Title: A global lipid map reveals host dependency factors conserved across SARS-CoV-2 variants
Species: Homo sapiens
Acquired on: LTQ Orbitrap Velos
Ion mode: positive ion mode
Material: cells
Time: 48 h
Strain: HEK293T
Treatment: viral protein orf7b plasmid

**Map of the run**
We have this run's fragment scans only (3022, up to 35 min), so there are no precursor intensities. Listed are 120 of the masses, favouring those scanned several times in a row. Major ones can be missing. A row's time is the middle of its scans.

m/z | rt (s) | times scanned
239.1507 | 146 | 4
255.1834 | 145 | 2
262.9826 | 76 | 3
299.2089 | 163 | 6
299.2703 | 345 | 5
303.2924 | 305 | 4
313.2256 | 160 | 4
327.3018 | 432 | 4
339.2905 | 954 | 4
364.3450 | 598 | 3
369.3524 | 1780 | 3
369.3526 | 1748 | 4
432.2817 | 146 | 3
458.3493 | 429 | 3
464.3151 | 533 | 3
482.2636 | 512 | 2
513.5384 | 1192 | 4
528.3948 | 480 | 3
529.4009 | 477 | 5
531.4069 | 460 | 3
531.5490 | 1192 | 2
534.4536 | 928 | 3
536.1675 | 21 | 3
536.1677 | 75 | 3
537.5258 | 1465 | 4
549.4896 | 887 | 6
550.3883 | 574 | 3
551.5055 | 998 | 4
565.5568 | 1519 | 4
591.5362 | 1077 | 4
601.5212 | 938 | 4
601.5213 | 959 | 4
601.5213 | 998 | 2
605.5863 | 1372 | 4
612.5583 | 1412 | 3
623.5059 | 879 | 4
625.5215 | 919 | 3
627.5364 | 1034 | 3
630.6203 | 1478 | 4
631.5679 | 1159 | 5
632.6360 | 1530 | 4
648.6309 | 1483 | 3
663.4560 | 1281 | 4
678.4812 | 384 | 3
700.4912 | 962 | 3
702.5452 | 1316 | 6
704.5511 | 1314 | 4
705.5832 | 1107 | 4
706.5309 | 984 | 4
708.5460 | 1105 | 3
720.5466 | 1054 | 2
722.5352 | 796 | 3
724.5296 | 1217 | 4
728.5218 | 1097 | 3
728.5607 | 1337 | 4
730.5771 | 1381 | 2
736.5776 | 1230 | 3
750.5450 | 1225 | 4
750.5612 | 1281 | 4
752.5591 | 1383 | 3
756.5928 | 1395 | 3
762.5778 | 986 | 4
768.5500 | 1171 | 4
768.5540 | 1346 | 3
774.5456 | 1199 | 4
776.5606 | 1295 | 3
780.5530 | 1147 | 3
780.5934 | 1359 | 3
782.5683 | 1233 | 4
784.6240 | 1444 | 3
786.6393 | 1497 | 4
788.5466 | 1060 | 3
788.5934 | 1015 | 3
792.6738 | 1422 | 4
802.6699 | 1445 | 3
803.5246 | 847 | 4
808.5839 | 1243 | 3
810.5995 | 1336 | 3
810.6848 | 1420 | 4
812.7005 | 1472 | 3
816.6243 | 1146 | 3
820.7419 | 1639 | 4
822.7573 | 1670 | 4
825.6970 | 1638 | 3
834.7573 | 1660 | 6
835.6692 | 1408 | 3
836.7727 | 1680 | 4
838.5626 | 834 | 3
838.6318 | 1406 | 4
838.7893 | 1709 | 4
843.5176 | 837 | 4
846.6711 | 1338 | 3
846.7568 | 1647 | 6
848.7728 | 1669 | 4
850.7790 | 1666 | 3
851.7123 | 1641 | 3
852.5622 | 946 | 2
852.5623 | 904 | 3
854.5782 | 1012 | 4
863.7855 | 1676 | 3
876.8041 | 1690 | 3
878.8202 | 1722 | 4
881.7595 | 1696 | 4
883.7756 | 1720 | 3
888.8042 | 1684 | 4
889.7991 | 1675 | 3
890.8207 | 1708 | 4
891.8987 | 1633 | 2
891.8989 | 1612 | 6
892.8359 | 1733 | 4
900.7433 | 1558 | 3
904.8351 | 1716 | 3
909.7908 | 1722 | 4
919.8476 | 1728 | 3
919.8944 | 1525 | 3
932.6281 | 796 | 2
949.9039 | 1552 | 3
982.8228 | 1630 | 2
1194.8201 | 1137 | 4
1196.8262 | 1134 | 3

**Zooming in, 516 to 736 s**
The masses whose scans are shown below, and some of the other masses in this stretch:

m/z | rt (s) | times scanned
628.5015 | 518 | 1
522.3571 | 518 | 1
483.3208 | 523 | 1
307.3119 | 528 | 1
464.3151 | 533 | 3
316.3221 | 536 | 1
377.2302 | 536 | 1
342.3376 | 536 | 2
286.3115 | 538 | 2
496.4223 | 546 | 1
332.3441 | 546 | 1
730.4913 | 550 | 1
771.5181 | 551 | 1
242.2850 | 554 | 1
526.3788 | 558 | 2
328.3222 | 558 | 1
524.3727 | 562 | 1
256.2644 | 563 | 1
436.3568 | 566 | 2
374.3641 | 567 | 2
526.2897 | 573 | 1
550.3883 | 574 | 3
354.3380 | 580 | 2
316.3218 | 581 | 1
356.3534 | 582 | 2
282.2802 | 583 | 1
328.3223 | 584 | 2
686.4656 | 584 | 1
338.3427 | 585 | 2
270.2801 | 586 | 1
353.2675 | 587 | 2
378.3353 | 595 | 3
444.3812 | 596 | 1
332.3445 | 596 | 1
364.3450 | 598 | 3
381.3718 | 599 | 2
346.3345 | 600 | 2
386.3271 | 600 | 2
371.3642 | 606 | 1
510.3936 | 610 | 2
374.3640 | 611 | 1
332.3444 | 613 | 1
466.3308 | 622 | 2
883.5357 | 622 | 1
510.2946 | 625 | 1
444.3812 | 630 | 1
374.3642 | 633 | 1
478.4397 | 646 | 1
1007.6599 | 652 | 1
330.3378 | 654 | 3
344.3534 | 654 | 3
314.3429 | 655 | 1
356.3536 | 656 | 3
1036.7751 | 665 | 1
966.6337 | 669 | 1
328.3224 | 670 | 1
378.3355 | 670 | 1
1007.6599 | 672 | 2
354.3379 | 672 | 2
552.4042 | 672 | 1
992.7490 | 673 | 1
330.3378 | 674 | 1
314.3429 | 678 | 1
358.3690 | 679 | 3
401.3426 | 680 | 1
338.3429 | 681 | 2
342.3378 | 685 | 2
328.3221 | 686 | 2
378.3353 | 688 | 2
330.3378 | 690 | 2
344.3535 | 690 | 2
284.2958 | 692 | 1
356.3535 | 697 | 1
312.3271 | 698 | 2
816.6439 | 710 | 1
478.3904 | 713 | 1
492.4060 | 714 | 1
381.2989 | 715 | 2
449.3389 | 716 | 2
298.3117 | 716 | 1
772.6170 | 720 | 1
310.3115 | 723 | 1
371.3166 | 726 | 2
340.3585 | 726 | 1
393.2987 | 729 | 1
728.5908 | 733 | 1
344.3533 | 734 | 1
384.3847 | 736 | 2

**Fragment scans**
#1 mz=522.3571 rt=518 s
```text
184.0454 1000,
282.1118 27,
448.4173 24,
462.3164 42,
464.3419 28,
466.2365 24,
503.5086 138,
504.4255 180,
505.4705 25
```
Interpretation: Best ion formula, uncertain: C26H53NO7P+.

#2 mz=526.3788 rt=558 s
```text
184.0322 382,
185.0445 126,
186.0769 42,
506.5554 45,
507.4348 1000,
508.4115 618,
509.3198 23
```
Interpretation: Best ion formula, uncertain: C26H55NO7P+. The selected precursor is its M+2 isotope peak.

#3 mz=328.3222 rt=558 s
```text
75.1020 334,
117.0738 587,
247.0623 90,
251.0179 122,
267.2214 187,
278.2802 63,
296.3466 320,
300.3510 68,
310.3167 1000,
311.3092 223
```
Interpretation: Best ion formula, uncertain: C20H42NO2+. Much of the strong signal is not assigned to this ion.

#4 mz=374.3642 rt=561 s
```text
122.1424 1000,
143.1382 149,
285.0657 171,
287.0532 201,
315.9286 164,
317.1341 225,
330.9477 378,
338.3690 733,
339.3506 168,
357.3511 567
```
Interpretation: Best ion formula, uncertain: C22H48NO3+. This ion alone may not settle the call. Much of the strong signal is not assigned to this ion.

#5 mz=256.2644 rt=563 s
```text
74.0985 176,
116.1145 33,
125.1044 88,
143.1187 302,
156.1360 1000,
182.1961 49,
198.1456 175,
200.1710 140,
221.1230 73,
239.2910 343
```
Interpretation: Best ion formula, uncertain: C16H34NO+. A better scan would help confirm this. Much of the strong signal is not assigned to this ion.

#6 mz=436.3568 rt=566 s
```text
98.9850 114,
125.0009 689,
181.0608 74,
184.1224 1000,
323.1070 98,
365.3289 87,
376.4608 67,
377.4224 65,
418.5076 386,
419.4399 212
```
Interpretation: Best ion formula, uncertain: C23H51NO4P+. Much of the strong signal is not assigned to this ion.

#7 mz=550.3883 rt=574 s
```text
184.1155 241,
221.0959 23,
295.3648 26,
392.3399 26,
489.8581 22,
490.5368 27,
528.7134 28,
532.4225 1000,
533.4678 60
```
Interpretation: Best ion formula, uncertain: C28H57NO7P+. Much of the strong signal is not assigned to this ion.

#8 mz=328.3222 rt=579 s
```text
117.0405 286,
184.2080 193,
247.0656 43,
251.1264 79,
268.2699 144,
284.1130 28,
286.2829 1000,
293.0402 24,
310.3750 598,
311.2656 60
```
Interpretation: Ion formula C20H42NO2+; adduct and structure open. Much of the strong signal is not assigned to this ion.

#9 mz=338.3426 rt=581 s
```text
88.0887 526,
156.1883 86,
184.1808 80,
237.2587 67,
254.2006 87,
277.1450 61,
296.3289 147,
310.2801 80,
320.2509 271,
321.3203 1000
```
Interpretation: Best ion formula, uncertain: C22H44NO+. A better scan would help confirm this.

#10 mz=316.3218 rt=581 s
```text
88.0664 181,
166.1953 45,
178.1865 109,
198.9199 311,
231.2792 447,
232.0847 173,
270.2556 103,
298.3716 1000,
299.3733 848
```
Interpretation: Best ion formula, uncertain: C19H42NO2+. Much of the strong signal is not assigned to this ion.

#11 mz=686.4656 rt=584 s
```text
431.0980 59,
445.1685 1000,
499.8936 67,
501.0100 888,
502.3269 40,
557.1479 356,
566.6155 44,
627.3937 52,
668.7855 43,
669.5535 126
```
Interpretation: Ion formula C40H64NO8+; adduct and structure open. A better scan would help confirm this. Much of the strong signal is not assigned to this ion.

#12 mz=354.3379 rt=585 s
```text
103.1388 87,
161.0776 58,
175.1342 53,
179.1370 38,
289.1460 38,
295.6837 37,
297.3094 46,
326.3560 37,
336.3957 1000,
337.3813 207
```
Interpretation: Best ion formula, uncertain: C22H44NO2+. A better scan would help confirm this. Much of the strong signal is not assigned to this ion.

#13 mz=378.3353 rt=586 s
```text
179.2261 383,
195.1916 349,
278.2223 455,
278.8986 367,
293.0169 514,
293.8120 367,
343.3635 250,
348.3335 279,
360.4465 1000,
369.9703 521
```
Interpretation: Best ion formula, uncertain: C22H45NNaO2+. This ion alone may not settle the call. Much of the strong signal is not assigned to this ion.

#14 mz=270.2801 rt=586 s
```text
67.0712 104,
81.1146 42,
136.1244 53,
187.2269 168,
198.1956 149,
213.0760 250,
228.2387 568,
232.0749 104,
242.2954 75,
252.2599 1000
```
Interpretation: Best ion formula, uncertain: C17H36NO+. A better scan would help confirm this. Much of the strong signal is not assigned to this ion.

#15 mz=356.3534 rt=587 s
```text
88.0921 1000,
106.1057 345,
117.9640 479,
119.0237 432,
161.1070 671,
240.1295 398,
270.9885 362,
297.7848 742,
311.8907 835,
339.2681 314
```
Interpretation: Best ion formula, uncertain: C22H46NO2+. Much of the strong signal is not assigned to this ion.

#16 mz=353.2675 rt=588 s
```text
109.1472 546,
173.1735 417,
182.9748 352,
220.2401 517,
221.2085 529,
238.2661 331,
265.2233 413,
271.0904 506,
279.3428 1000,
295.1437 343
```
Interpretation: Best ion formula, uncertain: C19H38NaO4+. This ion alone may not settle the call. Much of the strong signal is not assigned to this ion.

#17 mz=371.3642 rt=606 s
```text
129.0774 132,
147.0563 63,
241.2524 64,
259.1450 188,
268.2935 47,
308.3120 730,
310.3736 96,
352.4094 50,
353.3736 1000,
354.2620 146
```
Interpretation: Best ion formula, uncertain: C22H47N2O2+. This ion alone may not settle the call. Much of the strong signal is not assigned to this ion.

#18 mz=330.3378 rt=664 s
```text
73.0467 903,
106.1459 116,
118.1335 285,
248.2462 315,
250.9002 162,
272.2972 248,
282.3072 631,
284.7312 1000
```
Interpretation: Ion formula C20H44NO2+; adduct and structure open. Much of the strong signal is not assigned to this ion.

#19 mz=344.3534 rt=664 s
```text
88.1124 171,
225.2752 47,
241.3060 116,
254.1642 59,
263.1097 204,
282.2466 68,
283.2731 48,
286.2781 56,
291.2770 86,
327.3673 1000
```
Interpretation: Best ion formula, uncertain: C21H46NO2+. Much of the strong signal is not assigned to this ion.

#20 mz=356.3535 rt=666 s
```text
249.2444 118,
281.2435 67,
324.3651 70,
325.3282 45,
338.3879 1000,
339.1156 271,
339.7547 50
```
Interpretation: Ion formula C22H46NO2+; adduct and structure open. Much of the strong signal is not assigned to this ion.

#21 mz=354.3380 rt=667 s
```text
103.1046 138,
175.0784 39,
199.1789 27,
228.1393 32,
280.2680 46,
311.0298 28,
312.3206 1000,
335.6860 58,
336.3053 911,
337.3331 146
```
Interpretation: Best ion formula, uncertain: C22H44NO2+. A better scan would help confirm this. Much of the strong signal is not assigned to this ion.

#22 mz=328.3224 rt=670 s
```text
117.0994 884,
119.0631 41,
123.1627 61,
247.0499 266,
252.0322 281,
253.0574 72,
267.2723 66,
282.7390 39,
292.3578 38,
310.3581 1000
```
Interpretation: Best ion formula, uncertain: C20H42NO2+. Much of the strong signal is not assigned to this ion.

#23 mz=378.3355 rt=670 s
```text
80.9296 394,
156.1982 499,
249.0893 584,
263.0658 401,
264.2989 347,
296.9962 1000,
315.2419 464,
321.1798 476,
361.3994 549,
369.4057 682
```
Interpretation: Ion formula C22H45NNaO2+; adduct and structure open. This ion alone may not settle the call. Much of the strong signal is not assigned to this ion.

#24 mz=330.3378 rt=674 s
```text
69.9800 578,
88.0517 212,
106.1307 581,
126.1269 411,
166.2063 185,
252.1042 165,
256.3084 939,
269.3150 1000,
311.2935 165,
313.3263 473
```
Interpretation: Best ion formula, uncertain: C20H44NO2+. Much of the strong signal is not assigned to this ion.

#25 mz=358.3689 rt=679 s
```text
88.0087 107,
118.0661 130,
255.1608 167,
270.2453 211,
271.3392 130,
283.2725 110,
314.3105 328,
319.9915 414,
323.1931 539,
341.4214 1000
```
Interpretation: Best ion formula, uncertain: C22H48NO2+. Much of the strong signal is not assigned to this ion.

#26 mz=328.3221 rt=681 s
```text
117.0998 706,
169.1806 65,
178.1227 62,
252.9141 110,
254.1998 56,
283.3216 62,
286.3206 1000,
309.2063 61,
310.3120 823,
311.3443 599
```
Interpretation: Mass differences fit H2O to 310.3120. Ion formula C20H42NO2+; adduct and structure open.

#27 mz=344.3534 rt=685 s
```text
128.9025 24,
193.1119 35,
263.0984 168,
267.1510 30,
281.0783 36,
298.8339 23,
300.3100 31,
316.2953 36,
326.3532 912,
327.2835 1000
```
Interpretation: Ion formula C21H46NO2+; adduct and structure open. A better scan would help confirm this. Much of the strong signal is not assigned to this ion.

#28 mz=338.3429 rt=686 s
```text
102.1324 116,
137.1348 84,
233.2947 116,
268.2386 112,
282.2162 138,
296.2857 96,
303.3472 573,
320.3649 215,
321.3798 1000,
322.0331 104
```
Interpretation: Best ion formula, uncertain: C22H44NO+. A better scan would help confirm this. Much of the strong signal is not assigned to this ion.

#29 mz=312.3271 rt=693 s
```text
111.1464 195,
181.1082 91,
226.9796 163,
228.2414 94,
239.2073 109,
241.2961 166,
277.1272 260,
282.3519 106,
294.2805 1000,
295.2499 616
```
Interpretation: Best ion formula, uncertain: C20H42NO+. A better scan would help confirm this. Much of the strong signal is not assigned to this ion.

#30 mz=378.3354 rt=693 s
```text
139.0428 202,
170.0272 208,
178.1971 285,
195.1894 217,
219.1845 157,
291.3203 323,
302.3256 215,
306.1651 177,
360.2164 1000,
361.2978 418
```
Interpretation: Best ion formula, uncertain: C22H45NNaO2+. This ion alone may not settle the call. Much of the strong signal is not assigned to this ion.

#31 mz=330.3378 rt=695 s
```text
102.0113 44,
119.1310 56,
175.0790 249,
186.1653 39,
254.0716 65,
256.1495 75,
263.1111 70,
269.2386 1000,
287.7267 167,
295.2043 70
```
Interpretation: Best ion formula, uncertain: C20H44NO2+. Much of the strong signal is not assigned to this ion.

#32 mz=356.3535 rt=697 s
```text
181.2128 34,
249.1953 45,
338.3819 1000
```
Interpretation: Ion formula C22H46NO2+; adduct and structure open. Much of the strong signal is not assigned to this ion.

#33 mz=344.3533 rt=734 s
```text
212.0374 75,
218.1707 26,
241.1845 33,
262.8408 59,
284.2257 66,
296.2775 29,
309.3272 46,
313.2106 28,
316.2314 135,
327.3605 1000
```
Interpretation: Best ion formula, uncertain: C21H46NO2+. Much of the strong signal is not assigned to this ion.

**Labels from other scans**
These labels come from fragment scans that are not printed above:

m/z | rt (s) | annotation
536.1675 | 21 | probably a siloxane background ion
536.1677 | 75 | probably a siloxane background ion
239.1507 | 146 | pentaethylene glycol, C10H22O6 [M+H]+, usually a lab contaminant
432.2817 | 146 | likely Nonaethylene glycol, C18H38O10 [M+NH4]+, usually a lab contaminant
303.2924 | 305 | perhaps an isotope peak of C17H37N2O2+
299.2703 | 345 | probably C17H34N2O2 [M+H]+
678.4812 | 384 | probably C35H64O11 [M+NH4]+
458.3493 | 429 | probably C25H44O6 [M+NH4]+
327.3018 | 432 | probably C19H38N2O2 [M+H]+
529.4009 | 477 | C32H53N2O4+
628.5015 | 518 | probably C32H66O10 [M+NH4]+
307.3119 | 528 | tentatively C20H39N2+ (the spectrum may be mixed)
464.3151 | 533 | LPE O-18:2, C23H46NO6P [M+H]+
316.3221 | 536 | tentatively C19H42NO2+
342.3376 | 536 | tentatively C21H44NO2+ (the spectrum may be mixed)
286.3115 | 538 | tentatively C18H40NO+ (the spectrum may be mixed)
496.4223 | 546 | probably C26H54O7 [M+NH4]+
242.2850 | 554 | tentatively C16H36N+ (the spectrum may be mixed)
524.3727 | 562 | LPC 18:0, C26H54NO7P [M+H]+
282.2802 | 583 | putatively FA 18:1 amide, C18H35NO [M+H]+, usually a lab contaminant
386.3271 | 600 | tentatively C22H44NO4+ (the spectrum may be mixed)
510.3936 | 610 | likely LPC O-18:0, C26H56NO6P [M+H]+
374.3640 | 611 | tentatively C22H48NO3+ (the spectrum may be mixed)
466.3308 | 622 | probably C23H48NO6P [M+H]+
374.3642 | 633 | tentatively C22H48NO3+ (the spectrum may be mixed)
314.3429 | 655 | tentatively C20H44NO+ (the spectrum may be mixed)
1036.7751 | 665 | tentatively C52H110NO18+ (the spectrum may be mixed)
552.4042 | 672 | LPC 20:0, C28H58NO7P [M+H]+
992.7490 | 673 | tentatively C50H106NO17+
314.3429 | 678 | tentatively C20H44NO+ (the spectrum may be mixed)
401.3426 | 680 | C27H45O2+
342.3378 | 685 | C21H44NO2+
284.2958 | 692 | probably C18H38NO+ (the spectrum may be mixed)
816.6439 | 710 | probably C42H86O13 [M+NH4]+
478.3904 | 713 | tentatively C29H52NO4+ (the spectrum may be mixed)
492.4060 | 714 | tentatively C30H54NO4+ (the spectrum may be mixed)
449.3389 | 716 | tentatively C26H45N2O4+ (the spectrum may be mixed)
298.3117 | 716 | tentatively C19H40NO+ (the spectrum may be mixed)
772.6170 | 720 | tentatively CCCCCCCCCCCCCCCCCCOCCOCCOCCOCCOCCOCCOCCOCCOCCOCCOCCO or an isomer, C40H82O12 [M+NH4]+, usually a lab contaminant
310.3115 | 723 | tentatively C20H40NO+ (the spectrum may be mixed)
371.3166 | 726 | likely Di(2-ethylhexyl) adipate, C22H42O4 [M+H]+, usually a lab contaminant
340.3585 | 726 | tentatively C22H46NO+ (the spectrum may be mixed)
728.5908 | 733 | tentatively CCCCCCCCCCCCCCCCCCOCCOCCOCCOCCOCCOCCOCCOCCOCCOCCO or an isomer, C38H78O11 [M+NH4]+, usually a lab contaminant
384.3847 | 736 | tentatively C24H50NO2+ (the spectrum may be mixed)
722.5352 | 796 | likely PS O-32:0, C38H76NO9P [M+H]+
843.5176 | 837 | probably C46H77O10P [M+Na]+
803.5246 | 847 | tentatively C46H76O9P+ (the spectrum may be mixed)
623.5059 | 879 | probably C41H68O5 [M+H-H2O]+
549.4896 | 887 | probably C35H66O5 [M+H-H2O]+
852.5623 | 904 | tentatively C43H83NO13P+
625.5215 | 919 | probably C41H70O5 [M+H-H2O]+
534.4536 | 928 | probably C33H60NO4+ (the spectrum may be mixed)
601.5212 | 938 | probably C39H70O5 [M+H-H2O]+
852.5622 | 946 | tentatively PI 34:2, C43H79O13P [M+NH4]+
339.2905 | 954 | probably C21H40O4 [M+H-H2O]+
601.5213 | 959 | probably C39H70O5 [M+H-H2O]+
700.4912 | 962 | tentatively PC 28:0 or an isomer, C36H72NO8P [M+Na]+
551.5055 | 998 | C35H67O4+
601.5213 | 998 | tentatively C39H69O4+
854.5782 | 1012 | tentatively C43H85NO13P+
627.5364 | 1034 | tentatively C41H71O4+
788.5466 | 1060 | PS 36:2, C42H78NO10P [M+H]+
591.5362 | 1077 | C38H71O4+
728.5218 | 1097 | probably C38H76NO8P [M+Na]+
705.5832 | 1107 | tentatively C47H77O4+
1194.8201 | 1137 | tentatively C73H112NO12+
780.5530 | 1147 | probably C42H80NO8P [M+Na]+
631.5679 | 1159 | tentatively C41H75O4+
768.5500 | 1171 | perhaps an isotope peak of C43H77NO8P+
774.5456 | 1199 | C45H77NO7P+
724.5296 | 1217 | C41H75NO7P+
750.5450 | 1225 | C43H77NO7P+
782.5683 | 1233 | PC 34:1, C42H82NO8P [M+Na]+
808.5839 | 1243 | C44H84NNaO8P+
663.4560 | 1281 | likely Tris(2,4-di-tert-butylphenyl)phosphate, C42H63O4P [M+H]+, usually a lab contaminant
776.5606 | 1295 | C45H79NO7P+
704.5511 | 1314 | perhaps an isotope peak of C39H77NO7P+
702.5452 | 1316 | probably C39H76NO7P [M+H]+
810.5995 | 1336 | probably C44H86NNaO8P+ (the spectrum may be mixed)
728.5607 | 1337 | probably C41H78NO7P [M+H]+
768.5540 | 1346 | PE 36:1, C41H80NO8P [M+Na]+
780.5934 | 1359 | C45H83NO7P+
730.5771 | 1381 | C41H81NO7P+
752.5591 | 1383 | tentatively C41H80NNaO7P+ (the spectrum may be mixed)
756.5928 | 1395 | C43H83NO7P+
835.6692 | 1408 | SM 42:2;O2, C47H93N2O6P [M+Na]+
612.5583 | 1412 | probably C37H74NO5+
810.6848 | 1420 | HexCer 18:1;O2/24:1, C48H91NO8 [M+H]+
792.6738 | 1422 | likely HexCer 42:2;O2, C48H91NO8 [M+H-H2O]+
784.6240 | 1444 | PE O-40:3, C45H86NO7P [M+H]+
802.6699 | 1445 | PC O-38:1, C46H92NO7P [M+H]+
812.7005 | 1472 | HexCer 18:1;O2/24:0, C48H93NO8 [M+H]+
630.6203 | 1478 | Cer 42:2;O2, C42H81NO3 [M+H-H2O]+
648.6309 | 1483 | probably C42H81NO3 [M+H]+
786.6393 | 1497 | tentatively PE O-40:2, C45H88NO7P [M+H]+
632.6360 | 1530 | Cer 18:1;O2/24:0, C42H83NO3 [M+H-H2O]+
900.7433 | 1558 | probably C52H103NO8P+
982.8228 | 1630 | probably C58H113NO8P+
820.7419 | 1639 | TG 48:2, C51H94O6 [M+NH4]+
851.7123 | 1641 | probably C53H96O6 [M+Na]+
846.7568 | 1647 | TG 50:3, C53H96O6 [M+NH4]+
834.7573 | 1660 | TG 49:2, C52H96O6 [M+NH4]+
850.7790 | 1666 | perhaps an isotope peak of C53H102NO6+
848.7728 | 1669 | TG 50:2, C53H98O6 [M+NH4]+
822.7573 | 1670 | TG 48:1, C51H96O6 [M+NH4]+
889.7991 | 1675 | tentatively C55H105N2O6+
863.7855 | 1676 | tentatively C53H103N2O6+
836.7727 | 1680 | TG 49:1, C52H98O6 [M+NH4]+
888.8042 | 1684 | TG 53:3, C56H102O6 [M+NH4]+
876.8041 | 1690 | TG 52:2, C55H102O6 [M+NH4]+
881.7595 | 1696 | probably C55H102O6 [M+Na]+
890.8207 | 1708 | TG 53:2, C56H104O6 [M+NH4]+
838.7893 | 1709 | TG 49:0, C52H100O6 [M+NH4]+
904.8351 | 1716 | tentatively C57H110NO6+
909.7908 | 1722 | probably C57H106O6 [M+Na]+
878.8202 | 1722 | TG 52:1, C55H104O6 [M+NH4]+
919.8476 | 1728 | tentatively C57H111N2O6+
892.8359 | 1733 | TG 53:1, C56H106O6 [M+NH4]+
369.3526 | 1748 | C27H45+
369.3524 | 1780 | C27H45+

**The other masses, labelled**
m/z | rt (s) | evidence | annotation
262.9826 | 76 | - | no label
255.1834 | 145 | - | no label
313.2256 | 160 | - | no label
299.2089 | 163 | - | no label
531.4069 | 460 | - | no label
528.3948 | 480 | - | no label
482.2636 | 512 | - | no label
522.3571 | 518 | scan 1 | tentatively C26H53NO7P+
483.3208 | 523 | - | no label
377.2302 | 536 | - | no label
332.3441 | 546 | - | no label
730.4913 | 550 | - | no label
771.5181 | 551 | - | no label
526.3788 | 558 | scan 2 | perhaps an isotope peak of C26H55NO7P+
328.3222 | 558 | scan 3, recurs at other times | tentatively C20H42NO2+ (the spectrum may be mixed) (perhaps background, or a peak's tail)
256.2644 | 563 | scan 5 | tentatively C16H34NO+ (the spectrum may be mixed)
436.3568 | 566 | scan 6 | tentatively C23H51NO4P+ (the spectrum may be mixed)
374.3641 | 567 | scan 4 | tentatively C22H48NO3+ (the spectrum may be mixed)
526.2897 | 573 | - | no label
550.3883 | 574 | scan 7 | tentatively C28H57NO7P+ (the spectrum may be mixed)
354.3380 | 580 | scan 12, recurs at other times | tentatively C22H44NO2+ (the spectrum may be mixed) (perhaps background, or a peak's tail)
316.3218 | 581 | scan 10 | tentatively C19H42NO2+ (the spectrum may be mixed)
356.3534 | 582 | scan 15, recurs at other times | tentatively C22H46NO2+ (the spectrum may be mixed) (perhaps background, or a peak's tail)
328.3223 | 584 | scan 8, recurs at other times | probably C20H42NO2+ (the spectrum may be mixed) (perhaps background, or a peak's tail)
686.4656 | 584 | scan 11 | probably C40H64NO8+ (the spectrum may be mixed)
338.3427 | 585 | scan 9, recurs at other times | tentatively C22H44NO+ (perhaps background, or a peak's tail)
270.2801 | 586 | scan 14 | tentatively C17H36NO+ (the spectrum may be mixed)
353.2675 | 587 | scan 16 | tentatively C19H38NaO4+ (the spectrum may be mixed)
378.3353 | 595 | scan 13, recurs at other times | tentatively C22H45NNaO2+ (the spectrum may be mixed) (perhaps background, or a peak's tail)
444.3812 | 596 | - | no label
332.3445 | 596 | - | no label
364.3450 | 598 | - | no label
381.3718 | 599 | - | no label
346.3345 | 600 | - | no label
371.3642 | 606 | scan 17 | tentatively C22H47N2O2+ (the spectrum may be mixed)
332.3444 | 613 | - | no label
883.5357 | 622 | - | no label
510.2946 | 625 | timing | probably [M+2Na-H]+ of the molecule that gives 466.3308 (C23H48NO6P)
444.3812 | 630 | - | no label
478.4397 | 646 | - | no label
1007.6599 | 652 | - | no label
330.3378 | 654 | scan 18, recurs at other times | probably C20H44NO2+ (the spectrum may be mixed) (perhaps background, or a peak's tail)
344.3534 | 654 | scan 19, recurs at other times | tentatively C21H46NO2+ (the spectrum may be mixed) (perhaps background, or a peak's tail)
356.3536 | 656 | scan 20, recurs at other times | probably C22H46NO2+ (the spectrum may be mixed) (perhaps background, or a peak's tail)
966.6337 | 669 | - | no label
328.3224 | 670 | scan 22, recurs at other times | tentatively C20H42NO2+ (the spectrum may be mixed) (perhaps background, or a peak's tail)
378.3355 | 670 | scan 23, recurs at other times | probably C22H45NNaO2+ (the spectrum may be mixed) (perhaps background, or a peak's tail)
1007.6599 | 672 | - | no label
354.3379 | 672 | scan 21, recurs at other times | tentatively C22H44NO2+ (the spectrum may be mixed) (perhaps background, or a peak's tail)
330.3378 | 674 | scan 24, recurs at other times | tentatively C20H44NO2+ (the spectrum may be mixed) (perhaps background, or a peak's tail)
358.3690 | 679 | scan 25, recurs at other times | tentatively C22H48NO2+ (the spectrum may be mixed) (perhaps background, or a peak's tail)
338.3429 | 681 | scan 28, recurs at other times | tentatively C22H44NO+ (the spectrum may be mixed) (perhaps background, or a peak's tail)
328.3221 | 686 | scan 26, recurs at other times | probably C20H42NO2+ (perhaps background, or a peak's tail)
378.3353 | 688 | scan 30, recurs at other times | tentatively C22H45NNaO2+ (the spectrum may be mixed) (perhaps background, or a peak's tail)
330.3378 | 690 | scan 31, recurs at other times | tentatively C20H44NO2+ (the spectrum may be mixed) (perhaps background, or a peak's tail)
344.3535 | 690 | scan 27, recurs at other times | probably C21H46NO2+ (the spectrum may be mixed) (perhaps background, or a peak's tail)
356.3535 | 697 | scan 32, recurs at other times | probably C22H46NO2+ (the spectrum may be mixed) (perhaps background, or a peak's tail)
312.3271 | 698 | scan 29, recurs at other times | tentatively C20H42NO+ (the spectrum may be mixed) (perhaps background, or a peak's tail)
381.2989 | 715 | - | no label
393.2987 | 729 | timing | probably [M+Na]+ of the molecule that gives 371.3166 (likely Di(2-ethylhexyl) adipate), usually a lab contaminant
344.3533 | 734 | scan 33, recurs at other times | tentatively C21H46NO2+ (the spectrum may be mixed) (perhaps background, or a peak's tail)
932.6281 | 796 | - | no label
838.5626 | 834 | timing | probably [M+NH4]+ of the molecule that gives 843.5176 (C46H77O10P)
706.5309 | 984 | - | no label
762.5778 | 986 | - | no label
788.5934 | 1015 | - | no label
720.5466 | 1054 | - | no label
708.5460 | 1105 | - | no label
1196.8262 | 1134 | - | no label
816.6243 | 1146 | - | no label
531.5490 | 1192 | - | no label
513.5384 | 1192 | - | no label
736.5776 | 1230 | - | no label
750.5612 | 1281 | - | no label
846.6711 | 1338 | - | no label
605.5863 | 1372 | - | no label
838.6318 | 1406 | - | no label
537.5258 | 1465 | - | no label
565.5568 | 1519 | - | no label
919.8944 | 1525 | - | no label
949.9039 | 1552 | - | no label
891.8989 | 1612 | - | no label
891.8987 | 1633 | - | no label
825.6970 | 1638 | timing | probably [M+Na]+ of the molecule that gives 820.7419 (TG 48:2)
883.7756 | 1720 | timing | probably [M+Na]+ of the molecule that gives 878.8202 (TG 52:1)

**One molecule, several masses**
- At 622 s, 2 masses probably come from one molecule, C23H48NO6P: 466.3308 [M+H]+ and 510.2946 [M+2Na-H]+.
- At 726 s, 2 masses probably come from one molecule, likely Di(2-ethylhexyl) adipate (C22H42O4), usually a lab contaminant: 371.3166 [M+H]+ and 393.2987 [M+Na]+.
- At 837 s, 2 masses probably come from one molecule, C46H77O10P: 843.5176 [M+Na]+ and 838.5626 [M+NH4]+.
- At 1639 s, 2 masses probably come from one molecule, TG 48:2 (C51H94O6): 820.7419 [M+NH4]+ and 825.6970 [M+Na]+.
- At 1722 s, 2 masses probably come from one molecule, TG 52:1 (C55H104O6): 878.8202 [M+NH4]+ and 883.7756 [M+Na]+.